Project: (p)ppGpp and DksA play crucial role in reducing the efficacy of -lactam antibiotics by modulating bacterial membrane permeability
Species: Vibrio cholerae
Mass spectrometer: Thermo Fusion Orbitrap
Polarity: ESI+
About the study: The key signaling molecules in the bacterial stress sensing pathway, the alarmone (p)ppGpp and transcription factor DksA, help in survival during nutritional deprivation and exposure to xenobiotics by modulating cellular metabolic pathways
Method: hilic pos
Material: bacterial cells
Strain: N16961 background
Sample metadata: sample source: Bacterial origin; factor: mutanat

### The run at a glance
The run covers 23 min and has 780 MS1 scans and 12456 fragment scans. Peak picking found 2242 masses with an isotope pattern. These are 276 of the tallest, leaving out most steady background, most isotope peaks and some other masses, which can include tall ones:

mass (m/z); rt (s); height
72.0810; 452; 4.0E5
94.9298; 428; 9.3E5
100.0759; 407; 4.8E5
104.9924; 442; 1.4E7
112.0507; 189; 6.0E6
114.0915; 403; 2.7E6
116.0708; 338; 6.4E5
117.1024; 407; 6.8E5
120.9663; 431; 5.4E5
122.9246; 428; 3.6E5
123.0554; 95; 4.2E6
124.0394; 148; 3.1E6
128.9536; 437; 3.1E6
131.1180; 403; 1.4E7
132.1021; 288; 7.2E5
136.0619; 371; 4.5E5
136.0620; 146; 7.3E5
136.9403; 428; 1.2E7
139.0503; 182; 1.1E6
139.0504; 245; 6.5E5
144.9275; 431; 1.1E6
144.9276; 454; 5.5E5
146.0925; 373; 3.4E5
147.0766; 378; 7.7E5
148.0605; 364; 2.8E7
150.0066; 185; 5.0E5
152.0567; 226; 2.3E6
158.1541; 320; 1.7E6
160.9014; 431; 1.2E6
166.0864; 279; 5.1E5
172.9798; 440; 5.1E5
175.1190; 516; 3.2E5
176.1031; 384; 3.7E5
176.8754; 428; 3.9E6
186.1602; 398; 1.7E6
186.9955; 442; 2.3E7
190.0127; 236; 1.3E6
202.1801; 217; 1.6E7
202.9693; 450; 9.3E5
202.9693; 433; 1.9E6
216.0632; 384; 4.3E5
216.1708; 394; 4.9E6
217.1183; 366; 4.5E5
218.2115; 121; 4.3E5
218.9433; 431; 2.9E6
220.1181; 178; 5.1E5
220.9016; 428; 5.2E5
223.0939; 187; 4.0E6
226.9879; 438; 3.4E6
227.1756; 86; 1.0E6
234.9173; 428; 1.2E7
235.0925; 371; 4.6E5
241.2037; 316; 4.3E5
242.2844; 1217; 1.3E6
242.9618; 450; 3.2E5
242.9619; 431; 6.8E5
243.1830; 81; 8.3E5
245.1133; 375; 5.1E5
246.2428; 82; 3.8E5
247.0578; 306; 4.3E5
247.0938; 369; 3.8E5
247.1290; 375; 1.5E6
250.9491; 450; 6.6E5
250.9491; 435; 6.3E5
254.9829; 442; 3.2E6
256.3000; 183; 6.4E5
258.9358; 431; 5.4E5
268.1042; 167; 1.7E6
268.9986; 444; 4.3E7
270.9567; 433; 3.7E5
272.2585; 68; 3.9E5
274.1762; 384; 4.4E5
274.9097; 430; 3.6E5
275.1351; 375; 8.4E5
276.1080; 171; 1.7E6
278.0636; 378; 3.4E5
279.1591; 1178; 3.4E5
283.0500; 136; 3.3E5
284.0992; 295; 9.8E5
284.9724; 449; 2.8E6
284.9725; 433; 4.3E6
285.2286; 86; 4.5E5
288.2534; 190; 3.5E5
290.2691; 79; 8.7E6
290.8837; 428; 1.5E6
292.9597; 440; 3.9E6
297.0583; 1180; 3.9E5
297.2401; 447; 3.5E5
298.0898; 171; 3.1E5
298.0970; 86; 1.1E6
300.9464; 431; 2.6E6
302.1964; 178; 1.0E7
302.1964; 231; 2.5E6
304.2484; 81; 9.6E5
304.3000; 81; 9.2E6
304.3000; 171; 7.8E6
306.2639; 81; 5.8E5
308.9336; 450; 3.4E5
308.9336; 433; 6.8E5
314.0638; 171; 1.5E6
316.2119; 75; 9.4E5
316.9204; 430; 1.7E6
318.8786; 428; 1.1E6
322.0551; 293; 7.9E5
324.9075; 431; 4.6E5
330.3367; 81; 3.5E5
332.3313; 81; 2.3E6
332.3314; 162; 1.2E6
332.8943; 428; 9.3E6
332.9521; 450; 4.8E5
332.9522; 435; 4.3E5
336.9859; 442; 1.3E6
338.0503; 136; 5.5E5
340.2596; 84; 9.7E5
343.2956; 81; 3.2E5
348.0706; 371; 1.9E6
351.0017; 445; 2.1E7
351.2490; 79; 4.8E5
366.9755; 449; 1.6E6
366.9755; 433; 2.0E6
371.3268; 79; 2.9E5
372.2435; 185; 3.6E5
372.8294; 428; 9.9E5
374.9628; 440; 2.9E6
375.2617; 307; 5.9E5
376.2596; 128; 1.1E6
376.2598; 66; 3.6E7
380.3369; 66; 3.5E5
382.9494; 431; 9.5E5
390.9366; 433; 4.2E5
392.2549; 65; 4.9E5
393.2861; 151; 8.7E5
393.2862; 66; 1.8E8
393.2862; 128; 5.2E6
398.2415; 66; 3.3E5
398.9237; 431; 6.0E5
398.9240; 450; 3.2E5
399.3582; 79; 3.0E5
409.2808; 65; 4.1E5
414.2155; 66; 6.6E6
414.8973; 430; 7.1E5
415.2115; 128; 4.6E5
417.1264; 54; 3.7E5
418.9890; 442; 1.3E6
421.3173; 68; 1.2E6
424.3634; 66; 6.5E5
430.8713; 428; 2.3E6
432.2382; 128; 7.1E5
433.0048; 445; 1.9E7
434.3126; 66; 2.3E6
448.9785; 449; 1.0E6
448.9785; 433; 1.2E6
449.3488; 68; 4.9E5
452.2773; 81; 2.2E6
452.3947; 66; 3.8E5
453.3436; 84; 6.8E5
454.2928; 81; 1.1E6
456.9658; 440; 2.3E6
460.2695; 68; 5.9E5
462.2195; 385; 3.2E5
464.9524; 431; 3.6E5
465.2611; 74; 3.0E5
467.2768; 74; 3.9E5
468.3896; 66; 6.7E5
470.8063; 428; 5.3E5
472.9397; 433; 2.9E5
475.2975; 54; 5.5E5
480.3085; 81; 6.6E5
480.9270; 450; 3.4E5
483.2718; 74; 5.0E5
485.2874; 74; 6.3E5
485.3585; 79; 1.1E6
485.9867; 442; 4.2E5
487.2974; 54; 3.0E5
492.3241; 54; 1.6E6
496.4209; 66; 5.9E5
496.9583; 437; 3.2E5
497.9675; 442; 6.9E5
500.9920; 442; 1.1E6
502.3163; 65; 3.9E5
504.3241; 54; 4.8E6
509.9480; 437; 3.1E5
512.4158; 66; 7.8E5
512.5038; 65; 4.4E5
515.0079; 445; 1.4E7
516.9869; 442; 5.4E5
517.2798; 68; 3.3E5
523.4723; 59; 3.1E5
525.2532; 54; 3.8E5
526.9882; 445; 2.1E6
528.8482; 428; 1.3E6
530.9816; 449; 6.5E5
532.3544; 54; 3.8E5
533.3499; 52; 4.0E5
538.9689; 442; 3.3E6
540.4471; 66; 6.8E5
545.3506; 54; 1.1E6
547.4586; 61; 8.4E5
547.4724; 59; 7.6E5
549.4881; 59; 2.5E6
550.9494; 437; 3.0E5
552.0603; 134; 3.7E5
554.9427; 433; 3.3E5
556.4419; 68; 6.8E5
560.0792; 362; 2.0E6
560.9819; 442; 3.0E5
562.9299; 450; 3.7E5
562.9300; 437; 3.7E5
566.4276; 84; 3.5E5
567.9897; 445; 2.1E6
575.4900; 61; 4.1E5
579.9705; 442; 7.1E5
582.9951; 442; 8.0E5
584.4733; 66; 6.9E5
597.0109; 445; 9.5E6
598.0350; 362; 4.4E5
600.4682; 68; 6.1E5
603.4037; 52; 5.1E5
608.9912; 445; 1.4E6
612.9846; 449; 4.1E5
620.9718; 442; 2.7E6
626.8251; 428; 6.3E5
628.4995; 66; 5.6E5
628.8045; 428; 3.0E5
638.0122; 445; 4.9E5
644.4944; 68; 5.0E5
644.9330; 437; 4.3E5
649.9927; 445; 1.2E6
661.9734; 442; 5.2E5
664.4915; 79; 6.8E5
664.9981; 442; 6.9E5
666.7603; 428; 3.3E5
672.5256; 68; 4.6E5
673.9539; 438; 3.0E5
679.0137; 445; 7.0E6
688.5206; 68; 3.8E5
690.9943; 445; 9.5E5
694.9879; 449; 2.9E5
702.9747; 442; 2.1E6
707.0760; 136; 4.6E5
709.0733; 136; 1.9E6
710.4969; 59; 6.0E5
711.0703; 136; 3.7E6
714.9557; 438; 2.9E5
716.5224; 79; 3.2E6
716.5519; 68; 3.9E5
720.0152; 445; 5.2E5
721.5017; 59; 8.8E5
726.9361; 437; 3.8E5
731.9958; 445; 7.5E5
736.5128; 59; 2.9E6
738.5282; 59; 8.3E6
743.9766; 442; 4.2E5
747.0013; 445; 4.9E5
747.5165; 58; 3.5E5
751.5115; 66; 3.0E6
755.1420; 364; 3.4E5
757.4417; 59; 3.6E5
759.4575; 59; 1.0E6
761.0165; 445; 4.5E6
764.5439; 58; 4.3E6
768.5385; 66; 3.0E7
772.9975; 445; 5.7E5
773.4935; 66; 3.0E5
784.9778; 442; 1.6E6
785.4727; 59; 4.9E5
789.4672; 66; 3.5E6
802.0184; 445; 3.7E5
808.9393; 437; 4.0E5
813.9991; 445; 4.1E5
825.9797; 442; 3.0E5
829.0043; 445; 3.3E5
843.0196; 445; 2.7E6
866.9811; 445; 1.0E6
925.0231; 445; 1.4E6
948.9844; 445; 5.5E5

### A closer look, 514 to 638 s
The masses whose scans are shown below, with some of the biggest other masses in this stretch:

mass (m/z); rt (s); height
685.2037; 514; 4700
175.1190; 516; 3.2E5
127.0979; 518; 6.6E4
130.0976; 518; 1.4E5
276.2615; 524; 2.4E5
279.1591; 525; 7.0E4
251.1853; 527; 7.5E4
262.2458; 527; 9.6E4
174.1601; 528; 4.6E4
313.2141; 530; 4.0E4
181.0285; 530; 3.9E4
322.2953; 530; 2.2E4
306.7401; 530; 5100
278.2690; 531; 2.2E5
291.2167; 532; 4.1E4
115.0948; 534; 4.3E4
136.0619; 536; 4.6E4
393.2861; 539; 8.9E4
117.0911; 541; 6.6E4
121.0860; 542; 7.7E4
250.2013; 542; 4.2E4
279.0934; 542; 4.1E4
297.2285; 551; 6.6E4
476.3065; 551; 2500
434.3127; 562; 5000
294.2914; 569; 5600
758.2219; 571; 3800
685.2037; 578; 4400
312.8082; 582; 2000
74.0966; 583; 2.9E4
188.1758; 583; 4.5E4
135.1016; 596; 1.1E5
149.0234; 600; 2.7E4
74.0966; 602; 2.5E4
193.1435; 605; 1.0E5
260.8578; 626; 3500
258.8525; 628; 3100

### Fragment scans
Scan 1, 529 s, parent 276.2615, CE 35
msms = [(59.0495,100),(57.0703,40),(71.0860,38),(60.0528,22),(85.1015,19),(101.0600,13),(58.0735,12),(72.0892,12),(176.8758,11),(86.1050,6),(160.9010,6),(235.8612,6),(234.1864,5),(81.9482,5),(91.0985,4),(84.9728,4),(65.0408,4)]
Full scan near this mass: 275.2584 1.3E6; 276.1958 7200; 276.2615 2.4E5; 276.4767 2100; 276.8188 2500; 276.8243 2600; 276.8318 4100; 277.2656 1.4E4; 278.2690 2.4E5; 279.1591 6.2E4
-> Likely formula C16H34O3 ([M+H]+, ion C16H35O3+). The selected precursor is its M+1 isotope peak.

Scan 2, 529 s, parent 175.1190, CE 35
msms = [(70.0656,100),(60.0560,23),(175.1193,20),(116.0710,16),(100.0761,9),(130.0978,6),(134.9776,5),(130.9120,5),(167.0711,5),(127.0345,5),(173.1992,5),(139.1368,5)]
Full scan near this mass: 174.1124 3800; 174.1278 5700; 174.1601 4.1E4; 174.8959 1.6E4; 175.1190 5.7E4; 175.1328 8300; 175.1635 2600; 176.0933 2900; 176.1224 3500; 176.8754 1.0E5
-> [M+H]+ of C6H14N4O2; best candidate, uncertain: Arginine, NC(N)=NCCCC(N)C(=O)O. Likely class: Carboxylic acids and derivatives.
Possible structures for C6H14N4O2 [M+H]+ (probability):
  Arginine, NC(N)=NCCCC(N)C(=O)O (66%)
  not listed (34%)
Peak assignments:
  70.0656 = C4H8N+ loss of C2H7N3O2
  100.0761 = C5H10NO+ loss of CH5N3O
  116.0710 = C5H10NO2+ loss of CH5N3
  130.0978 = C5H12N3O+ loss of CH3NO
  175.1193 = C6H15N4O2+ precursor

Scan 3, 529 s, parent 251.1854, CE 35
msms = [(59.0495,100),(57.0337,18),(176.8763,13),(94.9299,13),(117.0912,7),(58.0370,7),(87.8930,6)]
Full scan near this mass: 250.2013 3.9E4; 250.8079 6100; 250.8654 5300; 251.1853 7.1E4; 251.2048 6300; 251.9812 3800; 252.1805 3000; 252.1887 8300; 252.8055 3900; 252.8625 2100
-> [M+H]+ of C12H26O5; best candidate, uncertain: Tetrapropylene glycol, CC(O)COC(C)COC(C)COC(C)CO. Likely class: Organooxygen compounds.
Possible structures for C12H26O5 [M+H]+ (probability):
  Tetrapropylene glycol, CC(O)COC(C)COC(C)COC(C)CO (53%)
  CC(O)COC(C)COCC(C)OCC(C)O (6%)
  1-[2-[2-(2-hydroxypropoxy)propoxy]propoxy]propan-2-ol, CC(O)COCC(C)OCC(C)OCC(C)O (5%)
  CC(O)COCC(C)OC(C)COCC(C)O (5%)
  3-[3-[3-(3-hydroxypropoxy)propoxy]propoxy]propan-1-ol, OCCCOCCCOCCCOCCCO (5%)
  not listed (26%)
Peak assignments:
  57.0337 = C3H5O+
  59.0495 = C3H7O+ loss of C9H20O4
  117.0912 = C6H13O2+ loss of C6H14O3

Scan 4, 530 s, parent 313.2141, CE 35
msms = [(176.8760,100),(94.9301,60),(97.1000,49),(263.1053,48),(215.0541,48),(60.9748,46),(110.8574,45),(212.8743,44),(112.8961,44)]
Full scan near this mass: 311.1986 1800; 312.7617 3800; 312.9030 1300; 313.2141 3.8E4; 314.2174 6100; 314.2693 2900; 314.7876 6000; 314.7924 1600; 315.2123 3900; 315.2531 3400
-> Ion formula C16H34KO3+; adduct and structure open. This ion alone may not settle the call. Some main peaks are unassigned, so the spectrum may be mixed.

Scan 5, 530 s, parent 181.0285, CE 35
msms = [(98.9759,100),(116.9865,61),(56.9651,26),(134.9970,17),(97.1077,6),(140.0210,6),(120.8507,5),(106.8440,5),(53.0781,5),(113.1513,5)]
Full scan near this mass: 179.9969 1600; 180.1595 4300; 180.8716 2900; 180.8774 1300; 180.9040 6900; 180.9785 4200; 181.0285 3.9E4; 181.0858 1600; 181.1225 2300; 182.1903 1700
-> Likely inorganic or metal-containing ion.

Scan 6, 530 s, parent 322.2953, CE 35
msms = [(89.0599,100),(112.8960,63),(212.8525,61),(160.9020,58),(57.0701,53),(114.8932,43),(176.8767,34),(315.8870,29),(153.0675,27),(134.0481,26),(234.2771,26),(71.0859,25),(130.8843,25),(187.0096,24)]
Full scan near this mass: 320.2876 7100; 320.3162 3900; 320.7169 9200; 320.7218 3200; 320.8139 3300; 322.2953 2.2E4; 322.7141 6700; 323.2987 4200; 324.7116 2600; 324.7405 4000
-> No confident formula. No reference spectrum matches.

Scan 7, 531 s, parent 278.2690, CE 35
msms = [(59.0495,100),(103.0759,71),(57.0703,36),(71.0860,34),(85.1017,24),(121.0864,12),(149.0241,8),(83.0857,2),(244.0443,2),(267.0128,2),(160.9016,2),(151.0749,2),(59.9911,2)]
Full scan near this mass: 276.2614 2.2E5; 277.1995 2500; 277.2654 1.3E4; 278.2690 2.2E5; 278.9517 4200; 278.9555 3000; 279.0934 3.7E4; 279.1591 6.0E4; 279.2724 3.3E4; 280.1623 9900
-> Tentatively 1-[2-(2-methoxyethoxy)ethoxy]decane, CCCCCCCCCCOCCOCCOC or a related isomer (C15H32O3, [M+NH4]+).
Peak assignments:
  57.0703 = C4H9+
  59.0495 = C3H7O+
  71.0860 = C5H11+
  85.1017 = C6H13+
  103.0759 = C5H11O2+
  121.0864 = C5H13O3+ loss of C10H23N

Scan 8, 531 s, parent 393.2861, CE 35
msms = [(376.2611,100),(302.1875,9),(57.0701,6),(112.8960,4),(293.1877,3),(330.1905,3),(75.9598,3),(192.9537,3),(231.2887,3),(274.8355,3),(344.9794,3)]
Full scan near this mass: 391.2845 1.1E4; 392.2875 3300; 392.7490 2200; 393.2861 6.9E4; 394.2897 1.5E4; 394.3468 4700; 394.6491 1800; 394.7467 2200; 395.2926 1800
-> Best ion formula, uncertain: C21H37N4O3+. This scan alone may not settle the call.
Peak assignments:
  57.0701 = C4H9+
  376.2611 = C21H34N3O3+ loss of NH3

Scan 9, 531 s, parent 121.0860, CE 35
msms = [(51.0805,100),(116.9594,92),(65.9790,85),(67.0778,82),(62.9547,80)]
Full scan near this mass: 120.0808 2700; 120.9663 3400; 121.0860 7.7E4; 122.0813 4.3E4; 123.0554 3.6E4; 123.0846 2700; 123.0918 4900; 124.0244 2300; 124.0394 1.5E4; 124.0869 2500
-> Best ion formula, uncertain: C5H13O3+. Some main peaks are unassigned, so the spectrum may be mixed.

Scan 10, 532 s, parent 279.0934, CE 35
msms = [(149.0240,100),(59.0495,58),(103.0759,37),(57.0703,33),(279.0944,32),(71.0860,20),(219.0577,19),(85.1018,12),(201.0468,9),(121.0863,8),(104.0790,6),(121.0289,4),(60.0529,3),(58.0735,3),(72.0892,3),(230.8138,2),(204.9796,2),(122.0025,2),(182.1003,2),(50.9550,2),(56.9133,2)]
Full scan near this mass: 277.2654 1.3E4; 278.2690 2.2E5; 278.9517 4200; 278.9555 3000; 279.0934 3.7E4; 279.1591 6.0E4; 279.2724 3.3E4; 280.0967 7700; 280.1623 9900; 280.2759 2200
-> Best ion formula, uncertain: C18H16OP+. Some main peaks are unassigned, so the spectrum may be mixed. The spectrum may be mixed.

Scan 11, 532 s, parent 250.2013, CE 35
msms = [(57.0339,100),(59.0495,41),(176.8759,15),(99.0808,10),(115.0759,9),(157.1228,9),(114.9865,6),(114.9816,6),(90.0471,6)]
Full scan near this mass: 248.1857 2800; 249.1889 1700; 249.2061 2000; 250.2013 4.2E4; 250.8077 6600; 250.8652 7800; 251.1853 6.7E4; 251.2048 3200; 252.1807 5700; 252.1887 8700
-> Best ion formula, uncertain: C12H28NO4+.
Possible structures for C12H24O4 [M+NH4]+ (probability):
  C=CCOCC(C)OCC(C)OCC(C)O (31%)
  2-[2-(2-prop-2-enoxypropoxy)propoxy]propan-1-ol, C=CCOC(C)COC(C)COC(C)CO (5%)
  not listed (64%)
Peak assignments:
  57.0339 = C3H5O+
  59.0495 = C3H7O+ loss of C9H21NO3
  99.0808 = C6H11O+
  115.0759 = C6H11O2+
  157.1228 = C9H17O2+

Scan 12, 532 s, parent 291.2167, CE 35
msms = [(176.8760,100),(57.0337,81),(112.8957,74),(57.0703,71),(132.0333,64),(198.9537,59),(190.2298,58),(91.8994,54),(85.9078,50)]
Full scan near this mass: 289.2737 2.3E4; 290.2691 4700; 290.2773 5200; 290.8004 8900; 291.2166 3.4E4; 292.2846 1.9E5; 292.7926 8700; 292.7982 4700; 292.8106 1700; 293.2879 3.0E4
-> Best ion formula, uncertain: C15H31O5+. Some main peaks are unassigned, so the spectrum may be mixed.

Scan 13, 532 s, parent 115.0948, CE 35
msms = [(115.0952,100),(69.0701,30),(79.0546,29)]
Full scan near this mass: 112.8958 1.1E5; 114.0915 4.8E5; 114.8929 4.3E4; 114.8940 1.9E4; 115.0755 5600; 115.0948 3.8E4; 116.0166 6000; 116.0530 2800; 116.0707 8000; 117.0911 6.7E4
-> Ion formula C6H12NO+; adduct and structure open. The selected precursor is its M+1 isotope peak. The spectrum may be mixed.

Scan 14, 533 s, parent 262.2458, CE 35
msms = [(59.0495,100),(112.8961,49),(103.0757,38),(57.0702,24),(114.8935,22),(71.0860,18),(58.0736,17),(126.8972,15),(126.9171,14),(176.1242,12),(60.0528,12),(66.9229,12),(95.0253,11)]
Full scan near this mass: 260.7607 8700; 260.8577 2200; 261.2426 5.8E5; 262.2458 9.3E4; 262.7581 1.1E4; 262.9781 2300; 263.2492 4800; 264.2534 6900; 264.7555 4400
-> Likely formula C15H32O3 ([M+H]+, ion C15H33O3+). Likely class: Organooxygen compounds. The selected precursor is its M+1 isotope peak.

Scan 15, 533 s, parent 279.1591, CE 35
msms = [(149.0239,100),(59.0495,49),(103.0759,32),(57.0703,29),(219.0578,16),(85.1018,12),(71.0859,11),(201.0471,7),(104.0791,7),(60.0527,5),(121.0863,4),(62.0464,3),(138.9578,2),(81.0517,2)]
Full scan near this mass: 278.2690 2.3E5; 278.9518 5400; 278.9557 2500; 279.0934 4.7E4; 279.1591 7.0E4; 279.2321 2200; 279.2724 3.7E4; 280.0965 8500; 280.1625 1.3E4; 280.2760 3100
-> Likely formula C16H22O4 ([M+H]+, ion C16H23O4+). Likely class: Benzene and substituted derivatives. The spectrum may be mixed.
Possible structures for C16H22O4 [M+H]+ (probability):
  Octyl hydrogen phthalate, CCCCCCCCOC(=O)c1ccccc1C(=O)O (16%)
  Diisobutyl phthalate, CC(C)COC(=O)c1ccccc1C(=O)OCC(C)C (6%)
  Dibutyl phthalate, CCCCOC(=O)c1ccccc1C(=O)OCCCC (5%)
  not listed (73%)
Peak assignments:
  57.0703 = C4H9+
  59.0495 = C3H7O+
  71.0859 = C5H11+
  85.1018 = C6H13+ loss of C10H10O4
  103.0759 = C5H11O2+ loss of C11H12O2
  121.0863 = C5H13O3+ loss of C11H10O
  149.0239 = C8H5O3+ loss of C8H18O

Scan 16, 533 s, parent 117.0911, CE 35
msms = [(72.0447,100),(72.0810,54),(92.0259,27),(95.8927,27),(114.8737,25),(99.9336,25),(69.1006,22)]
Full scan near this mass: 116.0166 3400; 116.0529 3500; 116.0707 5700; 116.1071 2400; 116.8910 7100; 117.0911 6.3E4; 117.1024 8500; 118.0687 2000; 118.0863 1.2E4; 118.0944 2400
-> Likely formula C6H12O2 ([M+H]+, ion C6H13O2+). Some main peaks are unassigned, so the spectrum may be mixed.

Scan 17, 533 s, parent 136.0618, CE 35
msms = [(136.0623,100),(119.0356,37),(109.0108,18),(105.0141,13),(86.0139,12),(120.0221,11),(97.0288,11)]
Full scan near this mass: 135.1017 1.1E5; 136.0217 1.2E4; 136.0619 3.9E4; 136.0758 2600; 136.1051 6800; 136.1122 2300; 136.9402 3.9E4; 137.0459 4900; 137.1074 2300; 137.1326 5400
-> Ion formula C5H6N5+; adduct and structure open.

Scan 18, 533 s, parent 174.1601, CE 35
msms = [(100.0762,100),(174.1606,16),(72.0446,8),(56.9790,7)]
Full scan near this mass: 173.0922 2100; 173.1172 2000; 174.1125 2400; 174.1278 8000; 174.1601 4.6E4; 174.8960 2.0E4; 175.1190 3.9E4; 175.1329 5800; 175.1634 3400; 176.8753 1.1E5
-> Likely formula C8H19N3O ([M+H]+, ion C8H20N3O+).
Peak assignments:
  72.0446 = C3H6NO+ loss of C5H14N2
  100.0762 = C5H10NO+ loss of C3H10N2
  174.1606 = C8H20N3O+ precursor

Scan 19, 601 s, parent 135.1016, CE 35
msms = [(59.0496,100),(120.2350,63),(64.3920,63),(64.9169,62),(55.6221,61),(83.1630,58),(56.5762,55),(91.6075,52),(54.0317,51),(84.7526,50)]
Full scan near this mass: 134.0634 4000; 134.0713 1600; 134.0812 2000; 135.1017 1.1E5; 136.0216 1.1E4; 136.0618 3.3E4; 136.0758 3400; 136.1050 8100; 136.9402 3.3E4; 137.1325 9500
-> Likely formula C6H14O3 ([M+H]+, ion C6H15O3+). Some main peaks are unassigned, so the spectrum may be mixed.

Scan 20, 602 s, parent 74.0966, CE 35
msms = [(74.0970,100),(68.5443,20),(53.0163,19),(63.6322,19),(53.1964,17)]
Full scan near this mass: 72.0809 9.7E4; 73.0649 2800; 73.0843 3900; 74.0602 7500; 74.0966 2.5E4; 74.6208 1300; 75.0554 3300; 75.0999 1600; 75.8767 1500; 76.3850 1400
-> Ion formula C4H12N+; adduct and structure open. This scan alone may not settle the call.

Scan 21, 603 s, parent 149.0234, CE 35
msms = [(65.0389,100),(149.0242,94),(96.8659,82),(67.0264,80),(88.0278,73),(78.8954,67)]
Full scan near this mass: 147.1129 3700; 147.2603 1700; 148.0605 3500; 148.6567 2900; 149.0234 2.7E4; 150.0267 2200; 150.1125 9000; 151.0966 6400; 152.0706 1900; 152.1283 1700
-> Ion formula C8H5O3+; adduct and structure open. Some main peaks are unassigned, so the spectrum may be mixed.

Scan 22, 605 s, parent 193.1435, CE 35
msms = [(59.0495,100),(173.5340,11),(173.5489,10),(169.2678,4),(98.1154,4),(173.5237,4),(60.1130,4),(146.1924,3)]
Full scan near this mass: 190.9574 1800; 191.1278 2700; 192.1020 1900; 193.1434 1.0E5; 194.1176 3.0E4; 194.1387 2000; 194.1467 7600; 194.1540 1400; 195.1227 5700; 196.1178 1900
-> Likely formula C9H20O4 ([M+H]+, ion C9H21O4+).
Peak assignments:
  59.0495 = C3H7O+ loss of C6H14O3

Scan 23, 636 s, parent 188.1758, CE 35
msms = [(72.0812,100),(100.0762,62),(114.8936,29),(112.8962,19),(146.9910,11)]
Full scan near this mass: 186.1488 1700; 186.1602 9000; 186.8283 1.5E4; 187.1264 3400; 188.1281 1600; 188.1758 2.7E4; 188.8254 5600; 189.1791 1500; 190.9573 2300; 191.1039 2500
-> Likely formula C9H21N3O ([M+H]+, ion C9H22N3O+).
Possible structures for C9H21N3O [M+H]+ (probability):
  N1-Acetylspermidine, CC(=O)NCCCNCCCCN (24%)
  5-amino-N-(4-aminobutyl)pentanamide, NCCCCNC(=O)CCCCN (7%)
  not listed (69%)
Peak assignments:
  72.0812 = C4H10N+ loss of C5H12N2O
  100.0762 = C5H10NO+ loss of C4H12N2

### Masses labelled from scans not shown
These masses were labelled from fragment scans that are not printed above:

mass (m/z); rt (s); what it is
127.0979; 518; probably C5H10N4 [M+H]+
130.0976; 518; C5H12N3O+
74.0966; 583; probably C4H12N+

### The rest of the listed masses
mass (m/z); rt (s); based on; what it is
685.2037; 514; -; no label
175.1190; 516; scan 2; tentatively Arginine, C6H14N4O2 [M+H]+
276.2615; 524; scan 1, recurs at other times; perhaps an isotope peak of C16H35O3+ (perhaps background, or a peak's tail)
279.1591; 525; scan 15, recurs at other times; probably C16H22O4 [M+H]+ (the spectrum may be mixed) (perhaps background, or a peak's tail)
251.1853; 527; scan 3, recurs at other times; tentatively Tetrapropylene glycol, C12H26O5 [M+H]+, usually a lab contaminant (perhaps background, or a peak's tail)
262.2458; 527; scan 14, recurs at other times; perhaps an isotope peak of C15H33O3+ (perhaps background, or a peak's tail)
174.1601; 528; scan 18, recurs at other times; probably C8H19N3O [M+H]+ (perhaps background, or a peak's tail)
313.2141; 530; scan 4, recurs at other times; probably C16H34KO3+ (the spectrum may be mixed) (perhaps background, or a peak's tail)
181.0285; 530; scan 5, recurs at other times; probably an inorganic or metal-containing ion (perhaps background, or a peak's tail)
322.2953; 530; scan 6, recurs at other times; no label (perhaps background, or a peak's tail)
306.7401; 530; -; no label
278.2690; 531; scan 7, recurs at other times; tentatively 1-[2-(2-methoxyethoxy)ethoxy]decane or an isomer, C15H32O3 [M+NH4]+, usually a lab contaminant (perhaps background, or a peak's tail)
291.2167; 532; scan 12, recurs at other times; tentatively C15H31O5+ (the spectrum may be mixed) (perhaps background, or a peak's tail)
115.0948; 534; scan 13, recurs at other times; perhaps an isotope peak of C6H12NO+ (perhaps background, or a peak's tail)
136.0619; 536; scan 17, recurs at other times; probably C5H6N5+ (perhaps background, or a peak's tail)
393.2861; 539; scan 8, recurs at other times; tentatively C21H37N4O3+ (perhaps background, or a peak's tail)
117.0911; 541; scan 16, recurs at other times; probably C6H12O2 [M+H]+ (the spectrum may be mixed) (perhaps background, or a peak's tail)
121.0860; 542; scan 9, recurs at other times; tentatively C5H13O3+ (the spectrum may be mixed) (perhaps background, or a peak's tail)
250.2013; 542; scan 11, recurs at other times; tentatively C12H28NO4+ (perhaps background, or a peak's tail)
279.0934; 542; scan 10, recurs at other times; tentatively C18H16OP+ (the spectrum may be mixed) (perhaps background, or a peak's tail)
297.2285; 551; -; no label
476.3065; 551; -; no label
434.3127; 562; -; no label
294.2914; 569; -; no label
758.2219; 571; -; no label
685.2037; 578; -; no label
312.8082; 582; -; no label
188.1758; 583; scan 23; probably C9H21N3O [M+H]+
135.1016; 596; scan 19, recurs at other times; probably C6H14O3 [M+H]+ (the spectrum may be mixed) (perhaps background, or a peak's tail)
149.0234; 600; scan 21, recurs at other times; probably C8H5O3+ (the spectrum may be mixed) (perhaps background, or a peak's tail)
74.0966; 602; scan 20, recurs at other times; probably C4H12N+ (perhaps background, or a peak's tail)
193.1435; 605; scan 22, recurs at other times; probably C9H20O4 [M+H]+ (perhaps background, or a peak's tail)
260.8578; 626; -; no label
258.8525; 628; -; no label